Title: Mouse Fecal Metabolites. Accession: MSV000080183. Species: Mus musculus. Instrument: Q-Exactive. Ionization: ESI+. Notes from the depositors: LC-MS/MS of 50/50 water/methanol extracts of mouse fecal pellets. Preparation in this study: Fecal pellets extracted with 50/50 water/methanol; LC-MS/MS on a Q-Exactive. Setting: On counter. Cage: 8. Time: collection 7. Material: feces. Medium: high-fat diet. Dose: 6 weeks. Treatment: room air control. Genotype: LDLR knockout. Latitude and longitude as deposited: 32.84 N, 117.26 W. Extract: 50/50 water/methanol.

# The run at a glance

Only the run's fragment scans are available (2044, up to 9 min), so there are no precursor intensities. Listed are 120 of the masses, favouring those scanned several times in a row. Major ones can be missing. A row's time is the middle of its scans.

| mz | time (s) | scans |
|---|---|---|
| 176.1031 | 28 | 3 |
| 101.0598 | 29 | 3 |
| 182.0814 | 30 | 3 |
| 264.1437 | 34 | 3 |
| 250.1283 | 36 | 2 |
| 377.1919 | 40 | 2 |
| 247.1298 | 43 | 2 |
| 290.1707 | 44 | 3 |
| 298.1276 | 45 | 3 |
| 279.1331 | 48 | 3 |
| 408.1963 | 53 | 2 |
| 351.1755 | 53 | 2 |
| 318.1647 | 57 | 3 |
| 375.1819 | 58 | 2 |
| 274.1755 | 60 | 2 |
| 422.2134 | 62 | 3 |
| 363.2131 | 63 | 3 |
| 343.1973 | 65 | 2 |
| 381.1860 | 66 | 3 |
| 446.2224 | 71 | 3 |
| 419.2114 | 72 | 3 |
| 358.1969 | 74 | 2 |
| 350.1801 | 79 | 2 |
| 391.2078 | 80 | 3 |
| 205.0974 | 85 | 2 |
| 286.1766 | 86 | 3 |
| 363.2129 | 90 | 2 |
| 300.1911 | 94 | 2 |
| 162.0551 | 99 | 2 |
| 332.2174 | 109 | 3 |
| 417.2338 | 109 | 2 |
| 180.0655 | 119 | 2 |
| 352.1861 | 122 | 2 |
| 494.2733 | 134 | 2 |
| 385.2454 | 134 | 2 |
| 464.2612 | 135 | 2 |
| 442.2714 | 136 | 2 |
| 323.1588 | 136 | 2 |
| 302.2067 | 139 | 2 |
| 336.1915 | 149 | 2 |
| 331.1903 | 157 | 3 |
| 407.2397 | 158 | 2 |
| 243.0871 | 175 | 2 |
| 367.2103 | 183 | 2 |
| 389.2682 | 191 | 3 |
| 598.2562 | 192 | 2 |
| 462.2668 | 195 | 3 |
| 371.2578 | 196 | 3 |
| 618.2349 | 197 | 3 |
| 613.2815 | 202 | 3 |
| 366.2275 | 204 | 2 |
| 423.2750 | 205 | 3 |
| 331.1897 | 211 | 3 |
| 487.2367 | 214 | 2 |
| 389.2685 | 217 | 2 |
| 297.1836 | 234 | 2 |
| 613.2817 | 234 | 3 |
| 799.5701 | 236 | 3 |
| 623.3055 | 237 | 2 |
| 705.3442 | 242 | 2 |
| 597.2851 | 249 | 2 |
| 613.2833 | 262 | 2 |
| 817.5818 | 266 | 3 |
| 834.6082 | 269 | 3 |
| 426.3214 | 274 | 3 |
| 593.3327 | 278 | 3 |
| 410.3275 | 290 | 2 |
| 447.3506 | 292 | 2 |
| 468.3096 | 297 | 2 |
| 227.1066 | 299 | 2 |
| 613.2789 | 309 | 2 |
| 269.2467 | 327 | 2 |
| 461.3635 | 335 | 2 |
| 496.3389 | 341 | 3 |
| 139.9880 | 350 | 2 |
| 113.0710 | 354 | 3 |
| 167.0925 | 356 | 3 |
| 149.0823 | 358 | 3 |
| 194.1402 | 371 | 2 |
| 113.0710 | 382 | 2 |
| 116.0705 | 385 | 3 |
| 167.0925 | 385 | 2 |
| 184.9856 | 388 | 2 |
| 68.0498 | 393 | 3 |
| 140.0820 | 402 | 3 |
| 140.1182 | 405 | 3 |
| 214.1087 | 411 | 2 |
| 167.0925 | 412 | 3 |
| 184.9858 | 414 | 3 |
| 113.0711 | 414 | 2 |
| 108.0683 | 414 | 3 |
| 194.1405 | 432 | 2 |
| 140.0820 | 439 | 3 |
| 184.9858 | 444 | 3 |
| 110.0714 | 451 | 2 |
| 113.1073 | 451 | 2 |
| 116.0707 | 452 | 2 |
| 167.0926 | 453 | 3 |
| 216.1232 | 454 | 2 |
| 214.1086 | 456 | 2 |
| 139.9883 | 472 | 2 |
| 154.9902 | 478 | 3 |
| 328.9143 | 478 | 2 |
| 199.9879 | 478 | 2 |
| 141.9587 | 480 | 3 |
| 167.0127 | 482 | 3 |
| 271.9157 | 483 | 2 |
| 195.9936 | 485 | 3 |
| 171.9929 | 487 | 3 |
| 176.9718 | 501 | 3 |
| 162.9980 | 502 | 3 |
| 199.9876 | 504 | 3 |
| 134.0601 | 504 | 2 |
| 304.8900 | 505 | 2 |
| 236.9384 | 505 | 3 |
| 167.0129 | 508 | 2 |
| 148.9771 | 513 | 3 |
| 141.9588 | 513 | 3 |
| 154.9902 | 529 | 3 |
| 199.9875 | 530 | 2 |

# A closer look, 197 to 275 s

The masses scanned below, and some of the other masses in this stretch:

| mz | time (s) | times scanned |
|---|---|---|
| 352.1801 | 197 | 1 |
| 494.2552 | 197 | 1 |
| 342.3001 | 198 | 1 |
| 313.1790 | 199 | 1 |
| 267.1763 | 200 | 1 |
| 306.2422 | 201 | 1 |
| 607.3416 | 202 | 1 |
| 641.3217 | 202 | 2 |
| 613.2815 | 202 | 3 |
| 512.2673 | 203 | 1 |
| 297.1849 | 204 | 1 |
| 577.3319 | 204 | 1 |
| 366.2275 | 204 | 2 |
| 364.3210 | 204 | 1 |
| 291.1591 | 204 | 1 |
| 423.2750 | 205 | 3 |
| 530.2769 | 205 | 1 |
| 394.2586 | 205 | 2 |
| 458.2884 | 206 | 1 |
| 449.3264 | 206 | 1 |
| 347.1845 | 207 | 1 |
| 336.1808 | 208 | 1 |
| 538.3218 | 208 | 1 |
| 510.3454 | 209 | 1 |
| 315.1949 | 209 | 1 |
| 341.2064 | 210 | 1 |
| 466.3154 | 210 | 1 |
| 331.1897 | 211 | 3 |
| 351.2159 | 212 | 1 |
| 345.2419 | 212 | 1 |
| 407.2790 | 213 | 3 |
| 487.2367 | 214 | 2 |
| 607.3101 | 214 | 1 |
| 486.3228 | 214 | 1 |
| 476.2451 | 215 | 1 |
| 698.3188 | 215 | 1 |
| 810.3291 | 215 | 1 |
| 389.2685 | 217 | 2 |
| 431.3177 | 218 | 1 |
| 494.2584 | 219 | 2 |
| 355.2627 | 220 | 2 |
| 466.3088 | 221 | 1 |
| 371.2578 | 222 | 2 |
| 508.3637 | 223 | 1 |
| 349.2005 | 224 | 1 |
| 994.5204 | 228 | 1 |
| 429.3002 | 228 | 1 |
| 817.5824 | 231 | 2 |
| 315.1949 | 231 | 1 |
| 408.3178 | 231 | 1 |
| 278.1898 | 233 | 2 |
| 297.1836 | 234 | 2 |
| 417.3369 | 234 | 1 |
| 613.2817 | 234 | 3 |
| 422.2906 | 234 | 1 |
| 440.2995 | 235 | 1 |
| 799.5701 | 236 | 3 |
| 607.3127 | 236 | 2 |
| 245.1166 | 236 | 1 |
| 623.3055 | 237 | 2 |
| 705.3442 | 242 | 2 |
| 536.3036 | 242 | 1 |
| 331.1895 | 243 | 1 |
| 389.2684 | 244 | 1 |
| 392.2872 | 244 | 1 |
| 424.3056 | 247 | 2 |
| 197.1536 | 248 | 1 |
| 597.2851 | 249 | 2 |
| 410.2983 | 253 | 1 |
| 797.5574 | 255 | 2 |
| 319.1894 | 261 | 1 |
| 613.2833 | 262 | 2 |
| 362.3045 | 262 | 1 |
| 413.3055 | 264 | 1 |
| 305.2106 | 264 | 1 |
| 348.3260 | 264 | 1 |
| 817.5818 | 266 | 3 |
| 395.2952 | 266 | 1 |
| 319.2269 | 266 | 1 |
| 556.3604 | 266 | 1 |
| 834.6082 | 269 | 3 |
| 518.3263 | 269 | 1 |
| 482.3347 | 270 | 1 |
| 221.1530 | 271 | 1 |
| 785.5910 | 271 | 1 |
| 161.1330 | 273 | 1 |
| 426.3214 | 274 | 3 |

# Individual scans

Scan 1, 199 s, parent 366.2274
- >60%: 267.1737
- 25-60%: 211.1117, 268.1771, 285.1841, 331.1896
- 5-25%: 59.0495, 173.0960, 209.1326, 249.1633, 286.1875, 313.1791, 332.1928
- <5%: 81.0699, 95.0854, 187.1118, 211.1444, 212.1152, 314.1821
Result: Likely formula C20H28O5 ([M+NH4]+, ion C20H32NO5+). Estimated probability 0.95. Likely class: Prenol lipids.
Fragment ions:
  59.0495 = C3H7O+
  173.0960 = C12H13O+
  187.1118 = C13H15O+
  249.1633 = C19H21+
  267.1737 = C19H23O+
  285.1841 = C19H25O2+
  313.1791 = C20H25O3+ (loss of 2 H2O + NH3)
  331.1896 = C20H27O4+ (loss of H2O + NH3)

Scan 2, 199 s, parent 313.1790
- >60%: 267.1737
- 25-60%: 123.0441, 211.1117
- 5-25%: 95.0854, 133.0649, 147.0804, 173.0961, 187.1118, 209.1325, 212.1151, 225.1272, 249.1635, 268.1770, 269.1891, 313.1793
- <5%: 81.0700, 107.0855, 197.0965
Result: Composition C20H25O3+; not identified further. Estimated probability 1.00.
Fragment ions:
  95.0854 = C7H11+
  123.0441 = C7H7O2+
  133.0649 = C9H9O+
  147.0804 = C10H11O+
  173.0961 = C12H13O+
  187.1118 = C13H15O+
  197.0965 = C14H13O+
  209.1325 = C16H17+
  211.1117 = C15H15O+
  225.1272 = C16H17O+ (loss of C4H8O2)
  249.1635 = C19H21+ (loss of CH2O2 + H2O)
  267.1737 = C19H23O+ (loss of CH2O2)
  269.1891 = C19H25O+ (loss of CO2)
  313.1793 = C20H25O3+ (precursor)

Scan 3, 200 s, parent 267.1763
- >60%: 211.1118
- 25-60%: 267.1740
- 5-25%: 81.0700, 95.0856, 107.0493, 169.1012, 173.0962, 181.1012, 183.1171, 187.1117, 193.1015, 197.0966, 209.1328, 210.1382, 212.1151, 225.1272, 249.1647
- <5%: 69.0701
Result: Composition C19H23O+; not identified further. Estimated probability 0.99.
Fragment ions:
  69.0701 = C5H9+
  81.0700 = C6H9+
  95.0856 = C7H11+
  107.0493 = C7H7O+
  169.1012 = C13H13+ (loss of C6H10O)
  173.0962 = C12H13O+ (loss of C7H10)
  181.1012 = C14H13+ (loss of C5H10O)
  183.1171 = C14H15+ (loss of C5H8O)
  187.1117 = C13H15O+ (loss of C6H8)
  193.1015 = C15H13+ (loss of C4H10O)
  197.0966 = C14H13O+ (loss of C5H10)
  209.1328 = C16H17+ (loss of C3H6O)
  211.1118 = C15H15O+ (loss of C4H8)
  225.1272 = C16H17O+ (loss of C3H6)
  249.1647 = C19H21+ (loss of H2O)
  267.1740 = C19H23O+ (precursor)

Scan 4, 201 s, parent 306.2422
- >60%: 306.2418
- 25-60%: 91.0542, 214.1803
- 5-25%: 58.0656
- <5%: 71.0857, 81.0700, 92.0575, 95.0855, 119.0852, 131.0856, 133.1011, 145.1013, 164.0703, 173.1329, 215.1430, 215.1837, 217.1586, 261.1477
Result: Likely formula C19H32NO2 ([M]+, ion C19H32NO2+). Estimated probability 0.95. Likely class: Benzene and substituted derivatives.
Fragment ions:
  58.0656 = C3H8N+
  91.0542 = C7H7+
  214.1803 = C12H24NO2+ (loss of C7H8)
  306.2418 = C19H32NO2+ (precursor)
Possible structures for C19H32NO2 [M]+ (probability):
  C[N+](C)(CCCCCCCCCC(=O)O)Cc1ccccc1 (in silico): 21%
  other: 79%

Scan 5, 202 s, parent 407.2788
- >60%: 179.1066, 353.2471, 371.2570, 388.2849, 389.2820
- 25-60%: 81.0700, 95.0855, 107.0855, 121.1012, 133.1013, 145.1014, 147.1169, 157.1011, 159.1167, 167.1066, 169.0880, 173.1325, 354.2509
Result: Likely formula C24H38O5 ([M+H]+, ion C24H39O5+). Estimated probability 0.96. Likely class: Steroids and steroid derivatives.
Fragment ions:
  81.0700 = C6H9+
  95.0855 = C7H11+
  107.0855 = C8H11+
  121.1012 = C9H13+
  133.1013 = C10H13+
  145.1014 = C11H13+
  147.1169 = C11H15+
  157.1011 = C12H13+
  159.1167 = C12H15+
  167.1066 = C10H15O2+
  173.1325 = C13H17+
  179.1066 = C11H15O2+
  353.2471 = C24H33O2+ (loss of 3 H2O)
  371.2570 = C24H35O3+ (loss of 2 H2O)

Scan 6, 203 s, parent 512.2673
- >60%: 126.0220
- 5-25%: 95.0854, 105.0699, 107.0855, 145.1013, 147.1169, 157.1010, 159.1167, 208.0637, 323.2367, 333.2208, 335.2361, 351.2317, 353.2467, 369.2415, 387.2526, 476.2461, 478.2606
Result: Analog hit: taurohyocholic acid | CC(CCC(=O)NCCS(=O)(=O)O)C1CCC2C3C(O)C(O)C4CC(O)CCC4(C)C3CCC12C | [M+H-H2O]+ | delta +13.9793 | +O -H2. (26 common, 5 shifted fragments) That gives C26H42NO7S+. The formula is firmer than the structure.
Fragment ions:
  95.0854 = C7H11+
  105.0699 = C8H9+
  107.0855 = C8H11+
  126.0220 = C2H8NO3S+
  145.1013 = C11H13+
  147.1169 = C11H15+
  157.1010 = C12H13+
  159.1167 = C12H15+
  208.0637 = C7H14NO4S+
  333.2208 = C24H29O+
  351.2317 = C24H31O2+

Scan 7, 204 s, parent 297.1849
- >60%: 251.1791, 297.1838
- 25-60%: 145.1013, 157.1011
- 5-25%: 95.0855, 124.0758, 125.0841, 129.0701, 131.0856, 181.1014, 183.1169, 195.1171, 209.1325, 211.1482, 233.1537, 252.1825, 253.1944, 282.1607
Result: Composition C20H25O2+; not identified further. Estimated probability 1.00.
Fragment ions:
  95.0855 = C7H11+
  129.0701 = C10H9+
  131.0856 = C10H11+
  145.1013 = C11H13+
  157.1011 = C12H13+
  181.1014 = C14H13+
  183.1169 = C14H15+
  195.1171 = C15H15+
  209.1325 = C16H17+ (loss of C4H8O2)
  211.1482 = C16H19+ (loss of C4H6O2)
  233.1537 = C15H21O2+ (loss of C5H4)
  251.1791 = C19H23+ (loss of CH2O2)
  253.1944 = C19H25+ (loss of CO2)
  282.1607 = C19H22O2+•
  297.1838 = C20H25O2+ (precursor)
Possible structures (probability):
  CC(C)(O)c1ccc2c(c1)C(O)CC1C(C)(C(=O)O)CCCC21C as [M+H-2H2O]+: 19%
  C=C(C)c1ccc2c(c1)C=CC1C(C)(C(=O)O)CCCC21C as [M+H]+: 5%
  other: 76%

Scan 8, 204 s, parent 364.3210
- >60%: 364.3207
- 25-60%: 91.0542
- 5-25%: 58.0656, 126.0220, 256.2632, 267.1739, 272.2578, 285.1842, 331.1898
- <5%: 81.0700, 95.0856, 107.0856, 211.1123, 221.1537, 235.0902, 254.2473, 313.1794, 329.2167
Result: Composition C23H42NO2+; not identified further. Estimated probability 0.96.
Fragment ions:
  58.0656 = C3H8N+
  81.0700 = C6H9+
  91.0542 = C7H7+
  95.0856 = C7H11+
  107.0856 = C8H11+
  221.1537 = C14H21O2+
  254.2473 = C16H32NO+
  256.2632 = C16H34NO+
  272.2578 = C16H34NO2+ (loss of C7H8)
  364.3207 = C23H42NO2+ (precursor)
Possible structures for C23H42NO2 [M]+ (probability):
  benzoxonium chloride, CCCCCCCCCCCC[N+](CCO)(CCO)Cc1ccccc1: 6%
  C[N+](C)(CCCCCCCCCCCCC(O)CO)Cc1ccccc1 (in silico): 6%
  other: 88%

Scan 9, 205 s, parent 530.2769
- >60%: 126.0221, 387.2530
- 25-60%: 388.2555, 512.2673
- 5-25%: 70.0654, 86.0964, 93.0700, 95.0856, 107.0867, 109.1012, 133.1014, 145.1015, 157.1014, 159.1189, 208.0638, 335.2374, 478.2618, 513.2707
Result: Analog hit: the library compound | CC(CCC(=O)NCCS(=O)(=O)O)C1CCC2C3C=CC4CC(=O)CCC4(C)C3CC(O)C12C | [M+H]+ | delta +34.0055 | +H2O2. (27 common, 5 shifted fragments) That gives C26H43NO8S ([M+H]+). Treat the relationship as a lead only.
Fragment ions:
  70.0654 = C4H8N+
  86.0964 = C5H12N+
  93.0700 = C7H9+
  95.0856 = C7H11+
  107.0867 = C8H11+
  109.1012 = C8H13+
  126.0221 = C2H8NO3S+
  133.1014 = C10H13+
  145.1015 = C11H13+
  157.1014 = C12H13+
  208.0638 = C7H14NO4S+
  335.2374 = C24H31O+
  387.2530 = C24H35O4+
  512.2673 = C26H42NO7S+ (loss of H2O)

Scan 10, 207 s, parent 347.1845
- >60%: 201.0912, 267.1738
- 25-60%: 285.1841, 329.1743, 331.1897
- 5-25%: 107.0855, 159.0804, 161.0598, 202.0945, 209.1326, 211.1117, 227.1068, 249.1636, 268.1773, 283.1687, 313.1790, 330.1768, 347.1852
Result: Composition C20H27O5+; not identified further. Estimated probability 1.00.
Fragment ions:
  107.0855 = C8H11+
  159.0804 = C11H11O+
  161.0598 = C10H9O2+
  201.0912 = C13H13O2+
  209.1326 = C16H17+
  211.1117 = C15H15O+
  227.1068 = C15H15O2+
  249.1636 = C19H21+
  267.1738 = C19H23O+ (loss of CH4O4)
  283.1687 = C19H23O2+ (loss of CH2O2 + H2O)
  285.1841 = C19H25O2+ (loss of CH2O3)
  329.1743 = C20H25O4+ (loss of H2O)
  347.1852 = C20H27O5+ (precursor)

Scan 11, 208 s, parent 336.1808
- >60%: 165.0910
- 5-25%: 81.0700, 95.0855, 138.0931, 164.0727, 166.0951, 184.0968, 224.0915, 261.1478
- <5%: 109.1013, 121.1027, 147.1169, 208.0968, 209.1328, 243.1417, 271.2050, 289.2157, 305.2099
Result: Likely formula C18H25NO5 ([M+H]+, ion C18H26NO5+). Estimated probability 0.96. Likely class: Carboxylic acids and derivatives.
Fragment ions:
  81.0700 = C6H9+
  95.0855 = C7H11+
  109.1013 = C8H13+
  147.1169 = C11H15+
  165.0910 = C10H13O2+
  184.0968 = C9H14NO3+
  209.1328 = C16H17+
  224.0915 = C11H14NO4+
  261.1478 = C16H21O3+ (loss of C2H5NO2)
Possible structures for C18H25NO5 [M+H]+ (probability):
  alpha-CEHC glycine, Cc1c(C)c2c(c(C)c1O)CCC(C)(CCC(=O)NCC(=O)O)O2: 47%
  other: 53%

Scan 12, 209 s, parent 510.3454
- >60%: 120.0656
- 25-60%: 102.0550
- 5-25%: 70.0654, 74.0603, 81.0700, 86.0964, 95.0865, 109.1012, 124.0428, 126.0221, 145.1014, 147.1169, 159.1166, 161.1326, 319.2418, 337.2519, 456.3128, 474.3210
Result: Likely formula C28H47NO7 ([M+H]+, ion C28H48NO7+). Estimated probability 0.86. Likely class: Steroids and steroid derivatives.
Fragment ions:
  70.0654 = C4H8N+
  74.0603 = C3H8NO+
  81.0700 = C6H9+
  86.0964 = C5H12N+
  95.0865 = C7H11+
  102.0550 = C4H8NO2+
  109.1012 = C8H13+
  120.0656 = C4H10NO3+
  145.1014 = C11H13+
  147.1169 = C11H15+
  159.1166 = C12H15+
  161.1326 = C12H17+
  456.3128 = C28H42NO4+ (loss of 3 H2O)
  474.3210 = C28H44NO5+ (loss of 2 H2O)
Possible structures for C28H47NO7 [M+H]+ (probability):
  Thr-bMCA, CC(O)C(NC(=O)CCC(C)C1CCC2C3C(O)C(O)C4CC(O)CCC4(C)C3CCC12C)C(=O)O (in silico): 8%
  Thr-CA, CC(O)C(NC(=O)CCC(C)C1CCC2C3C(O)CC4CC(O)CCC4(C)C3CC(O)C12C)C(=O)O: 5%
  other: 87%

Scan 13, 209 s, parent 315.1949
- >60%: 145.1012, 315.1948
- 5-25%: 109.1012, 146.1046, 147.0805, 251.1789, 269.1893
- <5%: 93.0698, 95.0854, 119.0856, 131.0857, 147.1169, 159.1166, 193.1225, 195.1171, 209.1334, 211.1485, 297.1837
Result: Composition C20H27O3+; not identified further. Estimated probability 1.00.
Fragment ions:
  93.0698 = C7H9+
  95.0854 = C7H11+
  109.1012 = C8H13+
  119.0856 = C9H11+
  131.0857 = C10H11+
  145.1012 = C11H13+
  147.0805 = C10H11O+
  147.1169 = C11H15+
  159.1166 = C12H15+
  193.1225 = C12H17O2+
  195.1171 = C15H15+
  209.1334 = C16H17+
  211.1485 = C16H19+
  251.1789 = C19H23+ (loss of CH2O2 + H2O)
  269.1893 = C19H25O+ (loss of CH2O2)
  297.1837 = C20H25O2+ (loss of H2O)
  315.1948 = C20H27O3+ (precursor)

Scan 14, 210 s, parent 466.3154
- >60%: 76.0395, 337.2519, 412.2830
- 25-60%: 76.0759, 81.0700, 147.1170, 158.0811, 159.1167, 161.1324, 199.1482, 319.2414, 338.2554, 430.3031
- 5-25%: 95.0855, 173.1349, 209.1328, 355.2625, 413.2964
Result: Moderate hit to glycocholic acid, CC(CCC(O)=NCC(=O)O)C1CCC2C3C(O)CC4CC(O)CCC4(C)C3CC(O)C12C; C26H43NO6 as [M+H]+. The formula is firmer than the structure. Could also be glycohyocholic acid (CC(CCC(=O)NCC(=O)O)C1CCC2C3C(O)C(O)C4CC(O)CCC4(C)C3CCC12C). (Lipids and lipid-like molecules / Steroids and steroid derivatives).
Fragment ions:
  76.0395 = C2H6NO2+
  81.0700 = C6H9+
  95.0855 = C7H11+
  147.1170 = C11H15+
  158.0811 = C7H12NO3+
  159.1167 = C12H15+
  161.1324 = C12H17+
  199.1482 = C15H19+
  209.1328 = C16H17+
  319.2414 = C24H31+
  337.2519 = C24H33O+
  355.2625 = C24H35O2+
  412.2830 = C26H38NO3+ (loss of 3 H2O)

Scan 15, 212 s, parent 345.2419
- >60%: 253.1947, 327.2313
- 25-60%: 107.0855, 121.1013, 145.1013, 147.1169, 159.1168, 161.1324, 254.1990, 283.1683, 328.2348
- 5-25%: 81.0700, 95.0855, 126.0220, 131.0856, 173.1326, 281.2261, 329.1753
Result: Composition C22H33O3+; not identified further. Estimated probability 1.00.
Fragment ions:
  81.0700 = C6H9+
  95.0855 = C7H11+
  107.0855 = C8H11+
  121.1013 = C9H13+
  131.0856 = C10H11+
  145.1013 = C11H13+
  147.1169 = C11H15+
  159.1168 = C12H15+
  161.1324 = C12H17+
  173.1326 = C13H17+
  253.1947 = C19H25+ (loss of C3H8O3)
  281.2261 = C21H29+ (loss of CH2O2 + H2O)
  283.1683 = C19H23O2+
  327.2313 = C22H31O2+ (loss of H2O)

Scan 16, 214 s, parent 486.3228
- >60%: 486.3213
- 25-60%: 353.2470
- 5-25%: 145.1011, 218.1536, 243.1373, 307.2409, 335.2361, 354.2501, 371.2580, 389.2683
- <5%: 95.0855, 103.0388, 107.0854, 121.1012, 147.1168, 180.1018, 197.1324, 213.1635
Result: Best ion formula, uncertain: C29H44NO5+. Estimated probability 0.56.
Fragment ions:
  95.0855 = C7H11+
  103.0388 = C4H7O3+
  107.0854 = C8H11+
  121.1012 = C9H13+
  145.1011 = C11H13+
  147.1168 = C11H15+
  180.1018 = C10H14NO2+
  197.1324 = C15H17+
  213.1635 = C16H21+
  218.1536 = C14H20NO+
  243.1373 = C16H19O2+
  307.2409 = C23H31+
  335.2361 = C24H31O+
  353.2470 = C24H33O2+
  371.2580 = C24H35O3+
  389.2683 = C24H37O4+ (loss of C5H7NO)
  486.3213 = C29H44NO5+ (precursor)

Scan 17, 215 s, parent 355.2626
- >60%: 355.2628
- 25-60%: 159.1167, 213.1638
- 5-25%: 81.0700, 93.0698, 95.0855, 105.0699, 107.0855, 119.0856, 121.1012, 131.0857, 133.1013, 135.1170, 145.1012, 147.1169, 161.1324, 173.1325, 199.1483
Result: Composition C24H35O2+; not identified further. Estimated probability 1.00. Likely class: Steroids and steroid derivatives.
Fragment ions:
  81.0700 = C6H9+
  93.0698 = C7H9+
  95.0855 = C7H11+
  105.0699 = C8H9+
  107.0855 = C8H11+
  119.0856 = C9H11+
  121.1012 = C9H13+
  131.0857 = C10H11+
  133.1013 = C10H13+
  135.1170 = C10H15+
  145.1012 = C11H13+
  147.1169 = C11H15+
  159.1167 = C12H15+
  161.1324 = C12H17+
  173.1325 = C13H17+
  199.1483 = C15H19+
  213.1638 = C16H21+
  355.2628 = C24H35O2+ (precursor)

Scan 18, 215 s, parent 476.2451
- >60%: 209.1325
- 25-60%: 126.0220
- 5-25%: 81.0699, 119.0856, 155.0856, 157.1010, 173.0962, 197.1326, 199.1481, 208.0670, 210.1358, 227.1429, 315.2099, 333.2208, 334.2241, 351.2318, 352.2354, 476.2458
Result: Composition C26H38NO5S+; not identified further. Estimated probability 0.95. Likely class: Steroids and steroid derivatives.
Fragment ions:
  81.0699 = C6H9+
  119.0856 = C9H11+
  126.0220 = C2H8NO3S+
  155.0856 = C12H11+
  157.1010 = C12H13+
  173.0962 = C12H13O+
  197.1326 = C15H17+
  199.1481 = C15H19+
  209.1325 = C16H17+
  227.1429 = C16H19O+
  315.2099 = C24H27+
  333.2208 = C24H29O+
  351.2318 = C24H31O2+
  476.2458 = C26H38NO5S+ (precursor)

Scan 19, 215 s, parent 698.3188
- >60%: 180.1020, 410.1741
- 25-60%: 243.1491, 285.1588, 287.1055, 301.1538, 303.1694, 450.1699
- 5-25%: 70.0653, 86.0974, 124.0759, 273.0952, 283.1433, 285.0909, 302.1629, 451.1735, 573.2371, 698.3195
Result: Likely formula C35H47N5O8S ([M+H]+, ion C35H48N5O8S+). Estimated probability 0.92. Likely class: Tetrapyrroles and derivatives.
Fragment ions:
  70.0653 = C4H8N+
  86.0974 = C5H12N+
  124.0759 = C7H10NO+
  180.1020 = C10H14NO2+
  243.1491 = C15H19N2O+
  303.1694 = C17H23N2O3+
  450.1699 = C21H28N3O6S+
  573.2371 = C28H37N4O7S+
  698.3195 = C35H48N5O8S+ (precursor)
Possible structures for C35H47N5O8S [M+H]+ (probability):
  C=CC1=C(C)C(Cc2[nH]c(Cc3[nH]c(CC4NC(=O)C(C)=C4CC)c(C)c3CCC(=O)NCCS(=O)(=O)O)c(CCC(=O)O)c2C)NC1=O (in silico): 6%
  C=CC1=C(C)C(Cc2[nH]c(Cc3[nH]c(CC4NC(=O)C(CC)=C4C)c(C)c3CCC(=O)NCCS(=O)(=O)O)c(CCC(=O)O)c2C)NC1=O (in silico): 5%
  other: 89%

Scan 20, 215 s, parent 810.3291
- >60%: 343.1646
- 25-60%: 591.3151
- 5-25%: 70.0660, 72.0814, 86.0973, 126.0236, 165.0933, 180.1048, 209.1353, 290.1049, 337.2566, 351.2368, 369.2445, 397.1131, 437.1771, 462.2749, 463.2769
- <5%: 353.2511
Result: Small ions: 86.0973 C5H12N+, 72.0814 C4H10N+, 70.0660 C4H8N+. Often a marker: 86.0973 (leucine or isoleucine immonium); isomers are possible.

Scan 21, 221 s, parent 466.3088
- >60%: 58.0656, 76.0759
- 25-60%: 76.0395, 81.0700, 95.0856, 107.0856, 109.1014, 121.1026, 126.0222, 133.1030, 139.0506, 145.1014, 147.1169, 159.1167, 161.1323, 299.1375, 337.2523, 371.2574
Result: Small ions: 161.1323 C12H17+, 159.1167 C12H15+, 147.1169 C11H15+, 145.1014 C11H13+, 109.1014 C8H13+, 107.0856 C8H11+, 95.0856 C7H11+, 81.0700 C6H9+, 76.0759 C3H10NO+, 76.0395 C2H6NO2+, 58.0656 C3H8N+.

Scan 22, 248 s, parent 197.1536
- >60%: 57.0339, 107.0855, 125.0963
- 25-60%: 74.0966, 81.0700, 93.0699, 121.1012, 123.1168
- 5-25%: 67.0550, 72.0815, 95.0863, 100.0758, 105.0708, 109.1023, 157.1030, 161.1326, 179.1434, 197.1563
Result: Composition C12H21O2+; not identified further. Estimated probability 0.99.
Fragment ions:
  57.0339 = C3H5O+
  67.0550 = C5H7+
  81.0700 = C6H9+
  93.0699 = C7H9+
  95.0863 = C7H11+
  105.0708 = C8H9+
  107.0855 = C8H11+ (loss of C4H10O2)
  109.1023 = C8H13+ (loss of C4H8O2)
  121.1012 = C9H13+ (loss of C3H8O2)
  123.1168 = C9H15+ (loss of C3H6O2)
  125.0963 = C8H13O+ (loss of C4H8O)
  161.1326 = C12H17+ (loss of 2 H2O)
  179.1434 = C12H19O+ (loss of H2O)

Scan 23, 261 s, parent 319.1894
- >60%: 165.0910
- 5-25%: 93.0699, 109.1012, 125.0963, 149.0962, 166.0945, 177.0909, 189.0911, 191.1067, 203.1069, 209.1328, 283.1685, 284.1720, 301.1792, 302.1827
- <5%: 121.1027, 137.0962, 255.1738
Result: Composition C19H27O4+; not identified further. Estimated probability 1.00.
Fragment ions:
  93.0699 = C7H9+
  109.1012 = C8H13+
  125.0963 = C8H13O+
  137.0962 = C9H13O+
  149.0962 = C10H13O+
  165.0910 = C10H13O2+
  177.0909 = C11H13O2+
  189.0911 = C12H13O2+
  191.1067 = C12H15O2+
  203.1069 = C13H15O2+
  209.1328 = C16H17+
  255.1738 = C18H23O+ (loss of CH2O2 + H2O)
  283.1685 = C19H23O2+ (loss of 2 H2O)
  301.1792 = C19H25O3+ (loss of H2O)

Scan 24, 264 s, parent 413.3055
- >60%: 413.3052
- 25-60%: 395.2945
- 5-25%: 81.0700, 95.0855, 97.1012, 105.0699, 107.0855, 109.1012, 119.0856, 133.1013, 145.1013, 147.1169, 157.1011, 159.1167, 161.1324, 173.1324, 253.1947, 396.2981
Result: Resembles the [M+H-2H2O]+ spectrum of trihydroxycholestanoic acid (CC(CCCC(C)C1CCC2C3C(O)CC4CC(O)CCC4(C)C3CC(O)C12C)C(=O)O, m/z 415.3207); the precursor differs by -H2. 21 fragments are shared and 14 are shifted. Ion formula C27H41O3+. The link is tentative.
Fragment ions:
  95.0855 = C7H11+
  105.0699 = C8H9+
  107.0855 = C8H11+
  109.1012 = C8H13+
  119.0856 = C9H11+
  133.1013 = C10H13+
  145.1013 = C11H13+
  147.1169 = C11H15+
  157.1011 = C12H13+
  159.1167 = C12H15+
  161.1324 = C12H17+
  173.1324 = C13H17+
  253.1947 = C19H25+
  395.2945 = C27H39O2+ (loss of H2O)
  413.3052 = C27H41O3+ (precursor)

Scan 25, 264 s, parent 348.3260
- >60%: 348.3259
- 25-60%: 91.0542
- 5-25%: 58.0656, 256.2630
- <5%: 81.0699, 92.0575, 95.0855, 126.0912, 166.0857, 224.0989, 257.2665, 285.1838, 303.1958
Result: Likely formula C23H42NO ([M]+, ion C23H42NO+). Estimated probability 0.94. Likely class: Benzene and substituted derivatives.
Fragment ions:
  58.0656 = C3H8N+
  91.0542 = C7H7+
  256.2630 = C16H34NO+ (loss of C7H8)
  348.3259 = C23H42NO+ (precursor)
Possible structures for C23H42NO [M]+ (probability):
  C[N+](C)(CCCCCCCCCCCCCCO)Cc1ccccc1 (in silico): 18%
  other: 82%

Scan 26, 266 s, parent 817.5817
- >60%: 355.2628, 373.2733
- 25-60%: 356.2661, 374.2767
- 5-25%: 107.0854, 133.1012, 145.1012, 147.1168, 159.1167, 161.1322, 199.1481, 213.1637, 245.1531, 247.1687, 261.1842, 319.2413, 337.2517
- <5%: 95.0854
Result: Composition C48H81O10+; not identified further. Estimated probability 1.00. Likely class: Steroids and steroid derivatives.
Fragment ions:
  95.0854 = C7H11+
  107.0854 = C8H11+
  133.1012 = C10H13+
  145.1012 = C11H13+
  147.1168 = C11H15+
  159.1167 = C12H15+
  161.1322 = C12H17+
  199.1481 = C15H19+
  213.1637 = C16H21+
  245.1531 = C16H21O2+
  247.1687 = C16H23O2+
  261.1842 = C17H25O2+
  319.2413 = C24H31+
  337.2517 = C24H33O+
  355.2628 = C24H35O2+
  373.2733 = C24H37O3+

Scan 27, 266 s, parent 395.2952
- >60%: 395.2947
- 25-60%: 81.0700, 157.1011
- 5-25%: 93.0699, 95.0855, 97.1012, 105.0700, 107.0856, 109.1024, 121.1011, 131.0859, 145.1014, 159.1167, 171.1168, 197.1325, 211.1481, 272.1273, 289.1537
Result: Composition C27H39O2+; not identified further. Estimated probability 1.00. Likely class: Steroids and steroid derivatives.
Fragment ions:
  81.0700 = C6H9+
  93.0699 = C7H9+
  95.0855 = C7H11+
  97.1012 = C7H13+
  105.0700 = C8H9+
  107.0856 = C8H11+
  109.1024 = C8H13+
  121.1011 = C9H13+
  131.0859 = C10H11+
  145.1014 = C11H13+
  157.1011 = C12H13+
  159.1167 = C12H15+
  171.1168 = C13H15+
  197.1325 = C15H17+
  211.1481 = C16H19+
  395.2947 = C27H39O2+ (precursor)

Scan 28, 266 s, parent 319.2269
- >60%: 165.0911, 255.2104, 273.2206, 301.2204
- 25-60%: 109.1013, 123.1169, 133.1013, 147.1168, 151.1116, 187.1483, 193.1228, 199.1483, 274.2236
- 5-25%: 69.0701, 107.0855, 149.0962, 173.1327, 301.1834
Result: Likely formula C20H30O3 ([M+H]+, ion C20H31O3+). Estimated probability 0.78. Likely class: Prenol lipids.
Fragment ions:
  69.0701 = C5H9+
  107.0855 = C8H11+
  109.1013 = C8H13+
  123.1169 = C9H15+
  133.1013 = C10H13+
  147.1168 = C11H15+
  149.0962 = C10H13O+
  151.1116 = C10H15O+
  165.0911 = C10H13O2+
  173.1327 = C13H17+
  187.1483 = C14H19+
  193.1228 = C12H17O2+
  199.1483 = C15H19+
  255.2104 = C19H27+ (loss of CH2O2 + H2O)
  273.2206 = C19H29O+ (loss of CH2O2)
Possible structures (probability):
  Isosteviol, CC12CCC3C(CCC4C(C)(C(=O)O)CCCC34C)(CC1=O)C2 as [M+H]+: 12%
  Steviol, C=C1CC23CCC4C(C)(C(=O)O)CCCC4(C)C2CCC1(O)C3 as [M+H]+: 9%
  C=C1CCC2C(C)(C(=O)O)CCCC2(C)C1CCC(=CCO)CO as [M+H-H2O]+: 7%
  CC(C)C1=CC2(O)CCC3C(C)(C)CCCC34C(=O)OC24CC1 as [M+H]+: 5%
  other: 67%

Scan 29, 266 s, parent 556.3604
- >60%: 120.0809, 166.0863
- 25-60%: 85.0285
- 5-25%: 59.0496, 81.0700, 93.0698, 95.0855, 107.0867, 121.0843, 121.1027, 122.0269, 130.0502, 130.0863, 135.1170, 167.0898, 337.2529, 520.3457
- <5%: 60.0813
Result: Phe-CA, CC(CCC(=O)NC(Cc1ccccc1)C(=O)O)C1CCC2C3C(O)CC4CC(O)CCC4(C)C3CC(O)C12C or a close isomer (C33H49NO6, [M+H]+). Estimated probability 0.94. Likely class: Steroids and steroid derivatives.
Fragment ions:
  59.0496 = C3H7O+
  60.0813 = C3H10N+
  81.0700 = C6H9+
  85.0285 = C4H5O2+
  93.0698 = C7H9+
  95.0855 = C7H11+
  107.0867 = C8H11+
  120.0809 = C8H10N+
  130.0502 = C5H8NO3+
  130.0863 = C6H12NO2+
  135.1170 = C10H15+
  166.0863 = C9H12NO2+
  337.2529 = C24H33O+
  520.3457 = C33H46NO4+ (loss of 2 H2O)

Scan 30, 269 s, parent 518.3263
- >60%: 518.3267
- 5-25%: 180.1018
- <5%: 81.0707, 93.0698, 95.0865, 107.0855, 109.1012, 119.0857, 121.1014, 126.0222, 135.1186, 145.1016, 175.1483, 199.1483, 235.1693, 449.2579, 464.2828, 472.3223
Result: Level 3: LPC 18:3 | C26H48NO7P | [M+H]+.
Fragment ions:
  81.0707 = C6H9+
  93.0698 = C7H9+
  95.0865 = C7H11+
  107.0855 = C8H11+
  109.1012 = C8H13+
  119.0857 = C9H11+
  121.1014 = C9H13+
  145.1016 = C11H13+
  175.1483 = C13H19+
  180.1018 = C10H14NO2+
  199.1483 = C15H19+
  235.1693 = C15H23O2+
  472.3223 = C25H47NO5P+ (loss of CH2O2)
  518.3267 = C26H49NO7P+ (precursor)

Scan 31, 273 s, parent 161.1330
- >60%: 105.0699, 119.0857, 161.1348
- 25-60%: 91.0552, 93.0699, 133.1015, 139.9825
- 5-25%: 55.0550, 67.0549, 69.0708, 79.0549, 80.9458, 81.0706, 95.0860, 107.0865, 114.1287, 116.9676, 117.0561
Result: Precursor loses C2H4 to 133.1015, C3H6 to 119.0857, C4H8 to 105.0699, C5H8 to 93.0699. Small ions: 133.1015 C10H13+, 119.0857 C9H11+, 107.0865 C8H11+, 105.0699 C8H9+, 95.0860 C7H11+, 93.0699 C7H9+, 91.0552 C7H7+, 81.0706 C6H9+, 79.0549 C6H7+, 69.0708 C5H9+, 67.0549 C5H7+, 55.0550 C4H7+. Often a marker: 91.0552 (benzyl or tropylium); isomers are possible.

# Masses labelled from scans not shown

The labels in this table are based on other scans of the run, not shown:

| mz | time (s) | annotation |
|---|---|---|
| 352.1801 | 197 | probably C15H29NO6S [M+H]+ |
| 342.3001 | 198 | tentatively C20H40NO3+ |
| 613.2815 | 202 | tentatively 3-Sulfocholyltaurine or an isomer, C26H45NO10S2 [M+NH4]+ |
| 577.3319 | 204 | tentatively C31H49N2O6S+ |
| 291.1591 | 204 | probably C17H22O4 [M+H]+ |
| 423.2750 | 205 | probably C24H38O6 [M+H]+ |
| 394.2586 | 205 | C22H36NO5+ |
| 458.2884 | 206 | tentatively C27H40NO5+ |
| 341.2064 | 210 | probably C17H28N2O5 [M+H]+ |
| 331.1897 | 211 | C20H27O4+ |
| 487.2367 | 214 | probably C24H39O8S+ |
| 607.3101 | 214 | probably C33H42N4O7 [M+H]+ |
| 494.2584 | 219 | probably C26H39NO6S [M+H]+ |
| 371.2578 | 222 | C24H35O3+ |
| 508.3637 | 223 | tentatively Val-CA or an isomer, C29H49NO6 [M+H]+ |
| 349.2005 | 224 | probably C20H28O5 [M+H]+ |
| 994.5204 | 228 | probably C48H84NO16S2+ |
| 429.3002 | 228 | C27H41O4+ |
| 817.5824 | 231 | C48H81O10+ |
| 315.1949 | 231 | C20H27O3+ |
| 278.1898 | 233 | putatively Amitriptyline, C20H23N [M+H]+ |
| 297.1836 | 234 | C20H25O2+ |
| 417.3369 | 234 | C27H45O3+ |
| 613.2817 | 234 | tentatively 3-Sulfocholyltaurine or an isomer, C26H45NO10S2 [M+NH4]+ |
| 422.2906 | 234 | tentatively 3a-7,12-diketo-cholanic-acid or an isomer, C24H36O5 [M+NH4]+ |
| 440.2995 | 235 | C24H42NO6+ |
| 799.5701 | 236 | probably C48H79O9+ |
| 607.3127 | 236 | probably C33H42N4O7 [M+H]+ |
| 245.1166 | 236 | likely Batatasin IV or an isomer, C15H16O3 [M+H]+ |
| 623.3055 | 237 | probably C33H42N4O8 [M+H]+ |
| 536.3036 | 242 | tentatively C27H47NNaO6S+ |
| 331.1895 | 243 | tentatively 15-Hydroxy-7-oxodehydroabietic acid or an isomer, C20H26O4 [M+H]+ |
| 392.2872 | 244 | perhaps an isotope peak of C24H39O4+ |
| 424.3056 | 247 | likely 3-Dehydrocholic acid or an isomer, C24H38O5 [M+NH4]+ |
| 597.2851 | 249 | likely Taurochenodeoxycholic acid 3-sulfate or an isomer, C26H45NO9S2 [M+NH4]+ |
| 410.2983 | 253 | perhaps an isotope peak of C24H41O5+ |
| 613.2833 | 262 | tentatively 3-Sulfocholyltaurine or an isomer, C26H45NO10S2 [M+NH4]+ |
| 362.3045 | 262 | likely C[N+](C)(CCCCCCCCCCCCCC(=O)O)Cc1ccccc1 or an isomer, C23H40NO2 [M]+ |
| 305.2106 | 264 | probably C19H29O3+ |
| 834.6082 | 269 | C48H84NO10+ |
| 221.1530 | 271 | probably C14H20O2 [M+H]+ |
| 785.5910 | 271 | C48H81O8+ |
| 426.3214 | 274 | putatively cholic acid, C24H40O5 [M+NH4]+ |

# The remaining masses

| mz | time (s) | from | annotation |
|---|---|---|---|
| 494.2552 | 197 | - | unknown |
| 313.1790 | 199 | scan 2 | C20H25O3+ |
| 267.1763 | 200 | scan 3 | C19H23O+ |
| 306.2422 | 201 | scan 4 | probably C19H32NO2 [M]+ |
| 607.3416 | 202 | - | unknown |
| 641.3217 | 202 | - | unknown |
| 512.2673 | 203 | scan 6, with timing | probably [M+H-H2O]+ of the molecule that gives 530.2769 (C26H43NO8S) |
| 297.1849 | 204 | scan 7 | C20H25O2+ |
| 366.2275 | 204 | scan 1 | probably C20H28O5 [M+NH4]+ |
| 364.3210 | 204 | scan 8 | C23H42NO2+ |
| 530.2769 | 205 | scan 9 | probably C26H43NO8S [M+H]+ |
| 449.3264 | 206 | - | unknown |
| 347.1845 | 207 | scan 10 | C20H27O5+ |
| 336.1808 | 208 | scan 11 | probably C18H25NO5 [M+H]+ |
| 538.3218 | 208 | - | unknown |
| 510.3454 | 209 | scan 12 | probably C28H47NO7 [M+H]+ |
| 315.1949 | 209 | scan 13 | C20H27O3+ |
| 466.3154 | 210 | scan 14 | tentatively glycocholic acid or an isomer, C26H43NO6 [M+H]+ |
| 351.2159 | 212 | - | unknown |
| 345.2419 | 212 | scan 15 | C22H33O3+ |
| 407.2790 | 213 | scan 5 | probably C24H38O5 [M+H]+ |
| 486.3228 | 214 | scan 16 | tentatively C29H44NO5+ |
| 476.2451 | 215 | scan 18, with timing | probably [M+H-H2O]+ of the molecule that gives 494.2584 (C26H39NO6S) |
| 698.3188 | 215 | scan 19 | probably C35H47N5O8S [M+H]+ |
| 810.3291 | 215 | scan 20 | unknown |
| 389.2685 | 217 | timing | probably [M+H-H2O]+ of the molecule that gives 407.2790 (C24H38O5) |
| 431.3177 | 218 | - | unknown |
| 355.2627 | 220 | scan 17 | C24H35O2+ |
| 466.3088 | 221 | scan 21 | unknown |
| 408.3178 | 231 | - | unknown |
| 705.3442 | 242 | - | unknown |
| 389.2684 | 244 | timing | probably [M+H-H2O]+ of the molecule that gives 424.3056 (likely 3-Dehydrocholic acid or an isomer) |
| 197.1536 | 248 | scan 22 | C12H21O2+ |
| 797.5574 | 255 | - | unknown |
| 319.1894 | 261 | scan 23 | C19H27O4+ |
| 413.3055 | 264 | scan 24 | C27H41O3+ |
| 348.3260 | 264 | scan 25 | probably C23H42NO [M]+ |
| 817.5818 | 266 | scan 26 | C48H81O10+ |
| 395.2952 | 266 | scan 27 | C27H39O2+ |
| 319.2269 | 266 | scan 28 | probably C20H30O3 [M+H]+ |
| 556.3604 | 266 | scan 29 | Phe-CA or an isomer, C33H49NO6 [M+H]+ |
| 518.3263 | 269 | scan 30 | LPC 18:3, C26H48NO7P [M+H]+ |
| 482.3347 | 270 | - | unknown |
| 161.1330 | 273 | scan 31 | unknown |

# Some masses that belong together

- At 205 s, 2 masses probably come from one molecule, C26H43NO8S: 530.2769 [M+H]+ and 512.2673 [M+H-H2O]+.
- At 213 s, 2 masses probably come from one molecule, C24H38O5: 407.2790 [M+H]+ and 389.2685 [M+H-H2O]+.
- At 219 s, 2 masses probably come from one molecule, C26H39NO6S: 494.2584 [M+H]+ and 476.2451 [M+H-H2O]+.
- At 247 s, 2 masses probably come from one molecule, likely 3-Dehydrocholic acid or an isomer (C24H38O5): 424.3056 [M+NH4]+ and 389.2684 [M+H-H2O]+.